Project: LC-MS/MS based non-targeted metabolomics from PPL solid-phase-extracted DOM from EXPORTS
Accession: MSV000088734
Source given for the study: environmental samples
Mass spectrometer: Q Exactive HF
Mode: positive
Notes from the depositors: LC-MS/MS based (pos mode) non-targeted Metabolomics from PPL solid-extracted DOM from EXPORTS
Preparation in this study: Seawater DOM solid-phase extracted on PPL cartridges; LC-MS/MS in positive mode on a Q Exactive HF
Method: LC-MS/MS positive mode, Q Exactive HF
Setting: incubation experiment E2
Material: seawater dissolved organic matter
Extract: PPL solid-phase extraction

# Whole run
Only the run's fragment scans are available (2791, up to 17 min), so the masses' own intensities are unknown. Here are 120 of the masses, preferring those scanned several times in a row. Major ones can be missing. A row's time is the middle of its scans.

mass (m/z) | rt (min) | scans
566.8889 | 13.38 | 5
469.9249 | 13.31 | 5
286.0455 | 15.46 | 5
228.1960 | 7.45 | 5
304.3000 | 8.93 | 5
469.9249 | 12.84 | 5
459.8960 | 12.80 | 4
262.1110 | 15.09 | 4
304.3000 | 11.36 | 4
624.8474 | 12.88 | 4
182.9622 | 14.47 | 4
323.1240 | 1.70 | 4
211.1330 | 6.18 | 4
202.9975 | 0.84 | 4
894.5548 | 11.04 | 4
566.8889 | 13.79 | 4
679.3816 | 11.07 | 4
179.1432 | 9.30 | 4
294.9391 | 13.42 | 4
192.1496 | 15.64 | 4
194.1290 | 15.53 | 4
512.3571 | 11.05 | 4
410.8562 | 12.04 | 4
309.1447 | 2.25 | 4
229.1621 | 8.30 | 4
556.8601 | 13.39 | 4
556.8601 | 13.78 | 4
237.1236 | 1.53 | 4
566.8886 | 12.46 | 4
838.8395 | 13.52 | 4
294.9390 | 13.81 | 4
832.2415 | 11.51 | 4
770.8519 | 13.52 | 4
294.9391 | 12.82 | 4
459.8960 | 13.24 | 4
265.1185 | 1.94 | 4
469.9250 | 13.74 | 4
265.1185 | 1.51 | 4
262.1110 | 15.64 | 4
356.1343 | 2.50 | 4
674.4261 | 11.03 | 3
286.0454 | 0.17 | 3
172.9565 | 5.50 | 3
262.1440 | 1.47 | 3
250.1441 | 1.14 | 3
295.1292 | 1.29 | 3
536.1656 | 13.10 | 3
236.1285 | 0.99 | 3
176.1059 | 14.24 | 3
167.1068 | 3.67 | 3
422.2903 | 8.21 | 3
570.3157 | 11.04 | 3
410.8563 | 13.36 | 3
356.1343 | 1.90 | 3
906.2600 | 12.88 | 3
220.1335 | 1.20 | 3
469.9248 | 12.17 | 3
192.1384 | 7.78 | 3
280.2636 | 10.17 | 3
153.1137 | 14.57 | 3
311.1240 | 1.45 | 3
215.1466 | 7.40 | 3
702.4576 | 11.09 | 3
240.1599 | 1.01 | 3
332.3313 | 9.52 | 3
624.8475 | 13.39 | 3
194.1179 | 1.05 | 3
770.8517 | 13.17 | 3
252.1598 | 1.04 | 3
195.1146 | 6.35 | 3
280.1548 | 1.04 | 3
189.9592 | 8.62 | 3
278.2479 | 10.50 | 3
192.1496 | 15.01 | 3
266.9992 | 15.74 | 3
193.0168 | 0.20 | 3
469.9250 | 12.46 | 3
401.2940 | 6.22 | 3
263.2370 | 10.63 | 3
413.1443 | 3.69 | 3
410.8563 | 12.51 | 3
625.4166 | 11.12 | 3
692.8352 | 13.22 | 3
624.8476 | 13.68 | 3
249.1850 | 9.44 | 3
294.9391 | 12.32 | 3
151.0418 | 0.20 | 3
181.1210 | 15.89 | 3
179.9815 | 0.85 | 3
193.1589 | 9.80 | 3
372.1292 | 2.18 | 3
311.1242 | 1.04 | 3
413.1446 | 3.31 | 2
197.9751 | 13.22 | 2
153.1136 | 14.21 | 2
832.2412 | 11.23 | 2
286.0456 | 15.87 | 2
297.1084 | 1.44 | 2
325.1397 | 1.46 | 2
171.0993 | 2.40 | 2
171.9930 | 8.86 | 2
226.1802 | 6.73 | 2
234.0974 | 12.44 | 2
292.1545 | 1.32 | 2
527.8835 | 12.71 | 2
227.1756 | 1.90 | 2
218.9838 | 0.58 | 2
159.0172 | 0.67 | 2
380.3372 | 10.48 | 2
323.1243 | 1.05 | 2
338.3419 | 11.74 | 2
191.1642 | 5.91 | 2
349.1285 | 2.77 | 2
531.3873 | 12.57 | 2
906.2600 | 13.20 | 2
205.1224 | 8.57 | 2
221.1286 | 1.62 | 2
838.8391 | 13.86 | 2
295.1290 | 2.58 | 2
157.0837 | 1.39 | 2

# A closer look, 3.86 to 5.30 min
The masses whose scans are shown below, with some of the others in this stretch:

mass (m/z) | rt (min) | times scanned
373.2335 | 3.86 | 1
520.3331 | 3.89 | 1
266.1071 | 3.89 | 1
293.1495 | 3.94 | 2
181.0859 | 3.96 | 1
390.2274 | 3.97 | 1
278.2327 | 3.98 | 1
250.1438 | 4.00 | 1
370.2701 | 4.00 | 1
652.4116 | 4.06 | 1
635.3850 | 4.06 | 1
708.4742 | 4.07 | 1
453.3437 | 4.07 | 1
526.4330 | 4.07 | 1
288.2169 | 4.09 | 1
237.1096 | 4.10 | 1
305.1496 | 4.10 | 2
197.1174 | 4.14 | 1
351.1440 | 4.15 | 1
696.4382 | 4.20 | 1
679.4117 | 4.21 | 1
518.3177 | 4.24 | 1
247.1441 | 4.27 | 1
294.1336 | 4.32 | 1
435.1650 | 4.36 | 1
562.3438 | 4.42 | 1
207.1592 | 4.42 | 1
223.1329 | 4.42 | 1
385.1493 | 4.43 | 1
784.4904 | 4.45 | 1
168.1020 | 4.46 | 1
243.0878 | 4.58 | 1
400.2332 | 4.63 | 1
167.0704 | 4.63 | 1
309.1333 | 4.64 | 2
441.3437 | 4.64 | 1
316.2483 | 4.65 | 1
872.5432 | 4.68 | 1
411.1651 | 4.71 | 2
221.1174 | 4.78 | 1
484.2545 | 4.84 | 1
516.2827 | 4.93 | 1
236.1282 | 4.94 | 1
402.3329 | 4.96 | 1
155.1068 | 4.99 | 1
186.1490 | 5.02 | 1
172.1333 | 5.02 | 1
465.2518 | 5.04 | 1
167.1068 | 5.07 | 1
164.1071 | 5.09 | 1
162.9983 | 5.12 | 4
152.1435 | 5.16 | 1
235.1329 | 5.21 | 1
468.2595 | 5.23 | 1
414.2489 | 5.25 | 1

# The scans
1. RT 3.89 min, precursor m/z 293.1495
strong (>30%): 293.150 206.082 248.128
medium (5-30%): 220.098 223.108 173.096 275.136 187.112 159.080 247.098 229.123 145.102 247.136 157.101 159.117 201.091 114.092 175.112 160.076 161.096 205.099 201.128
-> Neutral losses: CH3NO to 248.128. Ion C15H21N2O4+, likely [M+H]+ of C15H20N2O4; structure open. This scan alone may not settle the call. Confidence 0.77.

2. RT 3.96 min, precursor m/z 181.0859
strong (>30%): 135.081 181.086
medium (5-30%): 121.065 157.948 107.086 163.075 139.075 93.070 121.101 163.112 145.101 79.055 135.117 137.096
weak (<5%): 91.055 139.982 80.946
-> Ion formula C10H13O3+; adduct and structure open. Confidence 1.00.

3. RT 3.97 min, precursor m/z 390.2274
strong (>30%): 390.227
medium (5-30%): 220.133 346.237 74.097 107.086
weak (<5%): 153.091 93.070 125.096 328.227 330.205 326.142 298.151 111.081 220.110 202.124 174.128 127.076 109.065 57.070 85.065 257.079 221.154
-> Ion formula C22H32NO5+; adduct and structure open. Confidence 0.98.

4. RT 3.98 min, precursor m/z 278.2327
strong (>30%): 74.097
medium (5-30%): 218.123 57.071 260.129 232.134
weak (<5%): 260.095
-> Best ion formula, uncertain: C14H32NO4+. Confidence 0.80.

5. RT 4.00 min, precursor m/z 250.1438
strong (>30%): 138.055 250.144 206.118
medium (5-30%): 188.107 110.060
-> Ion formula C14H20NO3+; adduct and structure open. Confidence 0.99.

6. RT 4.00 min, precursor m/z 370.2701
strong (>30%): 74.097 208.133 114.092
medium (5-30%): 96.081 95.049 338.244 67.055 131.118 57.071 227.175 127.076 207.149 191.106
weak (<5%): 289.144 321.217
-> Neutral losses: CH4O to 338.244. Ion C19H36N3O4+, likely [M+H]+ of C19H35N3O4; structure open. Confidence 0.89.

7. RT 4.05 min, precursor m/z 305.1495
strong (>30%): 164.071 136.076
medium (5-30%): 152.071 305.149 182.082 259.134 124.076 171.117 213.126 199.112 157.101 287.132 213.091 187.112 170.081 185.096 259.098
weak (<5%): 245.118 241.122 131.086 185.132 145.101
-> Ion formula C16H21N2O4+; adduct and structure open. Confidence 1.00.

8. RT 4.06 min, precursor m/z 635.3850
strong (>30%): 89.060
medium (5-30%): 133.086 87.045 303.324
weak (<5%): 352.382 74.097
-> [M+H]+ of C28H58O15, probably HO-PEG14-OH, OCCOCCOCCOCCOCCOCCOCCOCCOCCOCCOCCOCCOCCOCCO. Confidence 0.80. Likely class: Organooxygen compounds.
Possible structures for C28H58O15 [M+H]+ (probability):
  HO-PEG14-OH, OCCOCCOCCOCCOCCOCCOCCOCCOCCOCCOCCOCCOCCOCCO, p=0.80
  other, p=0.20

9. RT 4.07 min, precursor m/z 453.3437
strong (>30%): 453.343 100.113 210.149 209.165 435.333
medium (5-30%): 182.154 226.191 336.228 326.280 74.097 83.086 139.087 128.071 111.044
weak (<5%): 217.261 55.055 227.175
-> Ion formula C24H45N4O4+; adduct and structure open. Confidence 1.00. Likely class: Lactams.

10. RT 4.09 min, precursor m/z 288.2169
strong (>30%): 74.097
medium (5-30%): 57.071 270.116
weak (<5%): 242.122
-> Best ion formula, uncertain: C15H30NO4+. Confidence 0.68.

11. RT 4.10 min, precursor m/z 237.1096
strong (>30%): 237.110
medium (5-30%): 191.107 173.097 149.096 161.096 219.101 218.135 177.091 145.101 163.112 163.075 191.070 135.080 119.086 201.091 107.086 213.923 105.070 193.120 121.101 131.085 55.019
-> Neutral losses: H2O to 219.101, CO2 to 193.120. Best ion formula, uncertain: C11H18NaO4+. Confidence 0.55.

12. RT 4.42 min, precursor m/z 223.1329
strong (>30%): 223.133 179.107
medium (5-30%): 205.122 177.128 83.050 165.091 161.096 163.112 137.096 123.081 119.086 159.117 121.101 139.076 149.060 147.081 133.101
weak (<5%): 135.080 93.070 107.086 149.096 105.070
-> Neutral losses: H2O to 205.122, CH2O2 to 177.128, C2H4O2 to 163.112, CH2O2 + H2O to 159.117. Ion C13H19O3+, likely [M+H]+ of C13H18O3; structure open. Confidence 0.74.

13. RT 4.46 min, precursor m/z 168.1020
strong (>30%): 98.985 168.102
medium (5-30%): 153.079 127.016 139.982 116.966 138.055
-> Best ion formula, uncertain: C9H14NO2+. The call may need more than this one scan. Some main peaks are unassigned, so the spectrum may be mixed.

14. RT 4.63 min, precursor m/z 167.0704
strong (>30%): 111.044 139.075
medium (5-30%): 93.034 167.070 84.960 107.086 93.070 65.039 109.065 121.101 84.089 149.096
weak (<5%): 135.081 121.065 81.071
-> Neutral losses: CO to 139.075. [M+H]+ of C9H10O3, probably 3-Ethoxy-4-hydroxybenzaldehyde, CCOc1cc(C=O)ccc1O. Confidence 0.72.
Possible structures for C9H10O3 [M+H]+ (probability):
  3-Ethoxy-4-hydroxybenzaldehyde, CCOc1cc(C=O)ccc1O, p=0.72
  other, p=0.28

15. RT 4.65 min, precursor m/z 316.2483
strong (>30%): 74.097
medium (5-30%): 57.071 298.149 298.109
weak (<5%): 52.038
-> Best ion formula, uncertain: C17H34NO4+. Confidence 0.79.

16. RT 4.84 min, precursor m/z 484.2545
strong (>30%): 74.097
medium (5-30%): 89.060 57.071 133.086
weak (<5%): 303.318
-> Best ion formula, uncertain: C24H38NO9+. The call may need more than this one scan. Confidence 0.62.

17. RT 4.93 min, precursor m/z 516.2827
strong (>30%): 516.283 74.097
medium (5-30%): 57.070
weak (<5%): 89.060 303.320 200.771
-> By mass alone: 89.060 C4H9O2+, 74.097 C4H12N+, 57.070 C4H9+.

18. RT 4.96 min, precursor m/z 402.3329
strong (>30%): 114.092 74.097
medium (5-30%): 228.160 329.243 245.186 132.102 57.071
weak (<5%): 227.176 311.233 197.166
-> Best ion formula, uncertain: C21H44N3O4+. Confidence 0.60.

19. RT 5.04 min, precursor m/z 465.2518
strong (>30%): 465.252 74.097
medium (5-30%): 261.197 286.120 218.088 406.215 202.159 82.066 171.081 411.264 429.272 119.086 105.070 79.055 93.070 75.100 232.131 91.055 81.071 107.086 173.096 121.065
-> By mass alone: 171.081 C12H11O+, 119.086 C9H11+, 105.070 C8H9+, 82.066 C5H8N+, 74.097 C4H12N+.

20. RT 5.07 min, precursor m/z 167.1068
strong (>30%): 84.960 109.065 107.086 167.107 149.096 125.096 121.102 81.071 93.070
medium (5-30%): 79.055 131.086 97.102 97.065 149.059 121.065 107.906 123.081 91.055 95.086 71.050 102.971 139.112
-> Neutral losses: H2O to 149.096, C2H2O to 125.096, CH2O2 to 121.102, C2H4O2 to 107.086. Ion formula C10H15O2+; adduct and structure open. Confidence 1.00.

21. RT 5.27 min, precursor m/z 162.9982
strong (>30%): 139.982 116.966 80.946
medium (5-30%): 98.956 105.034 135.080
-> Reads as inorganic or metal-containing ion. This scan alone may not settle the call. Confidence 0.78.

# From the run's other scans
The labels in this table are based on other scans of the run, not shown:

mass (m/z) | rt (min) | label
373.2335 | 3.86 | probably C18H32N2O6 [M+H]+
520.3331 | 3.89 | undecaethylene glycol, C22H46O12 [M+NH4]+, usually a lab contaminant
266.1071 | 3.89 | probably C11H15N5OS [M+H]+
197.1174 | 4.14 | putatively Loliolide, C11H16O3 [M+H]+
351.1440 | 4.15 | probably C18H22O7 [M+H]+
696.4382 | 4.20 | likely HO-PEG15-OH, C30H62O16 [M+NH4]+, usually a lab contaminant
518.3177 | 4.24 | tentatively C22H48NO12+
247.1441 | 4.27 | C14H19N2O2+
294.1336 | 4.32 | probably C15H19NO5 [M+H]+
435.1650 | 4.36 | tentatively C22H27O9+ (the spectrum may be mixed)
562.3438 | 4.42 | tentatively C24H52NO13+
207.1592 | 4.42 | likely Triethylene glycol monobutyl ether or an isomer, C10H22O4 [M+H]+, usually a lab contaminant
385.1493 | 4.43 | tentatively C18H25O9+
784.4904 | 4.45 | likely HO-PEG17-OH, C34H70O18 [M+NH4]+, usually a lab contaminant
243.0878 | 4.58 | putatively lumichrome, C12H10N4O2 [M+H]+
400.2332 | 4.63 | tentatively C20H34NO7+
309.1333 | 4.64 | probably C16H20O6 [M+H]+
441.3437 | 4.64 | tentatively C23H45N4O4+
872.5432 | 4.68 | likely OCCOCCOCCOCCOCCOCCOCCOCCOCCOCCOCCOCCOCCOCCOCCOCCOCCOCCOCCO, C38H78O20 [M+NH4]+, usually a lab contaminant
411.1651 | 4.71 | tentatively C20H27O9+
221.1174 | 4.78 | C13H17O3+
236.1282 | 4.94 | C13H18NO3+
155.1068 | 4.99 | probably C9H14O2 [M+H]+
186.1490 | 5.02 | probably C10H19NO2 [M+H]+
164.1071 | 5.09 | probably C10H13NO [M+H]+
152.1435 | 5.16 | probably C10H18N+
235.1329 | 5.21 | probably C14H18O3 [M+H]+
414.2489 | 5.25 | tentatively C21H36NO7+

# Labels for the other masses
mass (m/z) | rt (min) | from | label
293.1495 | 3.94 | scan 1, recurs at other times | probably C15H20N2O4 [M+H]+ (perhaps background, or a peak's tail)
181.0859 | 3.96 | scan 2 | C10H13O3+
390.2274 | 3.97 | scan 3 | C22H32NO5+
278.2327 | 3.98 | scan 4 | tentatively C14H32NO4+
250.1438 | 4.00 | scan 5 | C14H20NO3+
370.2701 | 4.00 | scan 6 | probably C19H35N3O4 [M+H]+
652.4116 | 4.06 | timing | probably [M+NH4]+ of the molecule that gives 635.3850 (likely HO-PEG14-OH), usually a lab contaminant
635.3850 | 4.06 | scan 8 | likely HO-PEG14-OH, C28H58O15 [M+H]+, usually a lab contaminant
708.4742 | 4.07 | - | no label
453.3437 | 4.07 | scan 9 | C24H45N4O4+
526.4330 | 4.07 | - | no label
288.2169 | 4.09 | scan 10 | tentatively C15H30NO4+
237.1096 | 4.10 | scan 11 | tentatively C11H18NaO4+
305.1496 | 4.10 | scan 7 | C16H21N2O4+
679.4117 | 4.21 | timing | probably [M+H]+ of the molecule that gives 696.4382 (likely HO-PEG15-OH), usually a lab contaminant
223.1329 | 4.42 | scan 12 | probably C13H18O3 [M+H]+
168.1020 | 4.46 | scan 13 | tentatively C9H14NO2+ (the spectrum may be mixed)
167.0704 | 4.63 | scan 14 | likely 3-Ethoxy-4-hydroxybenzaldehyde, C9H10O3 [M+H]+
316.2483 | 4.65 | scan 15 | tentatively C17H34NO4+
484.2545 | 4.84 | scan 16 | tentatively C24H38NO9+
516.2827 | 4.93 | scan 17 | no label
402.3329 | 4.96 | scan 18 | tentatively C21H44N3O4+
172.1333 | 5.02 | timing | probably [M+NH4]+ of the molecule that gives 155.1068 (C9H14O2)
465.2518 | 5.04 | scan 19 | no label
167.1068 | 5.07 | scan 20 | C10H15O2+
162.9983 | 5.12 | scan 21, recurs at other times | probably an inorganic or metal-containing ion (perhaps background, or a peak's tail)
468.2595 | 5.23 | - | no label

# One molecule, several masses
- At 4.06 min, 2 masses probably come from one molecule, likely HO-PEG14-OH (C28H58O15), usually a lab contaminant: 635.3850 [M+H]+ and 652.4116 [M+NH4]+.
- At 4.20 min, 2 masses probably come from one molecule, likely HO-PEG15-OH (C30H62O16), usually a lab contaminant: 696.4382 [M+NH4]+ and 679.4117 [M+H]+.
- At 4.99 min, 2 masses probably come from one molecule, C9H14O2: 155.1068 [M+H]+ and 172.1333 [M+NH4]+.